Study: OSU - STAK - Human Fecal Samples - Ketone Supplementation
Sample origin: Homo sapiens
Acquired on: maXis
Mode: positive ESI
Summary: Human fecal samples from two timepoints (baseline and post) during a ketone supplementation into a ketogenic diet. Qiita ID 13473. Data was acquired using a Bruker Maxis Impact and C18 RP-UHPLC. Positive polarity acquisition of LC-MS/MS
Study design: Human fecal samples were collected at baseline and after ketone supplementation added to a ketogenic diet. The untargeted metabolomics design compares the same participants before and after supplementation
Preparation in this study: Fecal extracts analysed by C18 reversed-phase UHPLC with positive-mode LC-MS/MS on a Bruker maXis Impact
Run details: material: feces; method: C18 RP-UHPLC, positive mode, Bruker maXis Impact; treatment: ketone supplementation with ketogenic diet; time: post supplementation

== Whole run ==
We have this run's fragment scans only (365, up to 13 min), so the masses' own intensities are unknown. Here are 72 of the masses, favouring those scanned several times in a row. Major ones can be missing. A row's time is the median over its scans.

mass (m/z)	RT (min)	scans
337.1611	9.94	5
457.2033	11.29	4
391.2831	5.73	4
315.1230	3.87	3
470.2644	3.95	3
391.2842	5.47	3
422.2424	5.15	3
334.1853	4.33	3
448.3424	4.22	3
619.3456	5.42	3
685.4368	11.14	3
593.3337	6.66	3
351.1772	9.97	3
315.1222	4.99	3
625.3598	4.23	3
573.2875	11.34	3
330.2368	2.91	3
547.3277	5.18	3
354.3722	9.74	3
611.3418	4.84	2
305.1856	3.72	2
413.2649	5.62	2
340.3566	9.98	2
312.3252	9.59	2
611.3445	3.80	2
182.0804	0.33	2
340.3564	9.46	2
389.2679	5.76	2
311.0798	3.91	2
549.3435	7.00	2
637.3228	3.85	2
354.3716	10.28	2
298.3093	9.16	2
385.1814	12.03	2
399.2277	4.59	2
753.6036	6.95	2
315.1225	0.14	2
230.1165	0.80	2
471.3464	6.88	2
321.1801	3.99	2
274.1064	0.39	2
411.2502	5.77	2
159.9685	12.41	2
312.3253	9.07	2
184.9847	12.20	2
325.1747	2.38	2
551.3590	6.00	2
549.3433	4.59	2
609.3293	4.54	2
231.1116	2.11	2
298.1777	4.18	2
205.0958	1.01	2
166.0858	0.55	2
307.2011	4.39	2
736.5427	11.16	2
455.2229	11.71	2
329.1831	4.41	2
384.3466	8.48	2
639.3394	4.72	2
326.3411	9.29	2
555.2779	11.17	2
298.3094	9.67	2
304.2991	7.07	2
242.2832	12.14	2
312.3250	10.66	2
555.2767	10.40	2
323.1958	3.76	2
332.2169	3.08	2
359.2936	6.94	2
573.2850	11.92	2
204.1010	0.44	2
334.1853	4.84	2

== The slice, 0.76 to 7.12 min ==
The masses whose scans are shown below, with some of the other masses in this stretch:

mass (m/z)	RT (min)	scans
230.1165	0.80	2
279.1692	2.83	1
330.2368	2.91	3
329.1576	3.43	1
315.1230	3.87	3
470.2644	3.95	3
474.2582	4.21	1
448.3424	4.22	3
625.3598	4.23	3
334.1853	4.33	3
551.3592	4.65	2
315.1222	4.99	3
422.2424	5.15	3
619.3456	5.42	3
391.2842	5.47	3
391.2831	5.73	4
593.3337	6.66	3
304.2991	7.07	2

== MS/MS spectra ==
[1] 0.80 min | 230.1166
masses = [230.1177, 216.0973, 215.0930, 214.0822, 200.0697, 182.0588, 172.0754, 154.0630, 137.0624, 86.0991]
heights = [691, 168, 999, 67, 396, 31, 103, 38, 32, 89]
Tentative composition C14H16NO2+. This spectrum alone may not be enough to confirm it. (p = 0.84).
Peak assignments: 172.0754 = C11H10NO+ (loss of C3H6O); 200.0697 = C12H10NO2+ (loss of C2H6); 215.0930 = C13H13NO2+•; 230.1177 = precursor

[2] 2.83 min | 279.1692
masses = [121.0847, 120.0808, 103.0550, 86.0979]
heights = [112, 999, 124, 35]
Tentatively 2-[[(2S)-2-amino-3-phenylpropanoyl]amino]hexanoic acid, CCCCC(NC(=O)C(N)Cc1ccccc1)C(=O)O or a related isomer (C15H22N2O3, [M+H]+). (p = 0.52). Likely class: Carboxylic acids and derivatives.
Peak assignments: 103.0550 = C8H7+; 120.0808 = C8H10N+

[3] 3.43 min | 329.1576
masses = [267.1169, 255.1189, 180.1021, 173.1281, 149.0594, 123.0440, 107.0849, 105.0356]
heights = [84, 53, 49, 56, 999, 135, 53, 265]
Low-mass fragments fit 173.1281 C8H17N2O2+, 123.0440 C7H7O2+, 107.0849 C8H11+.

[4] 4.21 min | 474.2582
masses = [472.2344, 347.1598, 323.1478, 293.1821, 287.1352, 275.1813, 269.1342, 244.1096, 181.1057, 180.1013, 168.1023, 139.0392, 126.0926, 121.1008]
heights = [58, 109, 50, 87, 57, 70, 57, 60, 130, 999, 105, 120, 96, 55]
Low-mass fragments fit 168.1023 C9H14NO2+, 139.0392 C7H7O3+, 121.1008 C9H13+.

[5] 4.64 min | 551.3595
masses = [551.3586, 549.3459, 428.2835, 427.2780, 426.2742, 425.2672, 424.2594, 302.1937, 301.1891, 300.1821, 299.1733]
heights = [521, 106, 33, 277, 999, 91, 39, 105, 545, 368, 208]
Tentative composition C32H47N4O4+. (p = 0.50).
Peak assignments: 300.1821 = C18H24N2O2+•; 425.2672 = C27H37O4+; 426.2742 = C25H36N3O3+; 551.3586 = precursor

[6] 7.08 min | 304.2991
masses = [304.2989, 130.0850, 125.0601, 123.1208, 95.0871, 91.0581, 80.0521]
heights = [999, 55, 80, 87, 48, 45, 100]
Tentative composition C21H38N+.

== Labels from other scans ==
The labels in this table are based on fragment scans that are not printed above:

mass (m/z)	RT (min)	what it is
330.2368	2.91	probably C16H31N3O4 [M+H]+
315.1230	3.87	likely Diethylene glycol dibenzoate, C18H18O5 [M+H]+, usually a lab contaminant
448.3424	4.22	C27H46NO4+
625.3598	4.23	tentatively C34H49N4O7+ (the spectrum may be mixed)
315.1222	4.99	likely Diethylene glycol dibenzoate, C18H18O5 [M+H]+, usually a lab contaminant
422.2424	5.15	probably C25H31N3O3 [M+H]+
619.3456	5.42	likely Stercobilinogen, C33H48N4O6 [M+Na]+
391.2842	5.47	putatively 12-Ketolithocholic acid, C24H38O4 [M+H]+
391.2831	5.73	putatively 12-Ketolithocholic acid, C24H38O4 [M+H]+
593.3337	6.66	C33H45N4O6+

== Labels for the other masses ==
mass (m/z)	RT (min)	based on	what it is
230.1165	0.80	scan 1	tentatively C14H16NO2+
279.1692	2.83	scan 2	tentatively 2-[[(2S)-2-amino-3-phenylpropanoyl]amino]hexanoic acid or an isomer, C15H22N2O3 [M+H]+
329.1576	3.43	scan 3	no label
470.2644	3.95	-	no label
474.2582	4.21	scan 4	no label
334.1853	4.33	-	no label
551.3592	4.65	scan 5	tentatively C32H47N4O4+
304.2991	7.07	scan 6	tentatively C21H38N+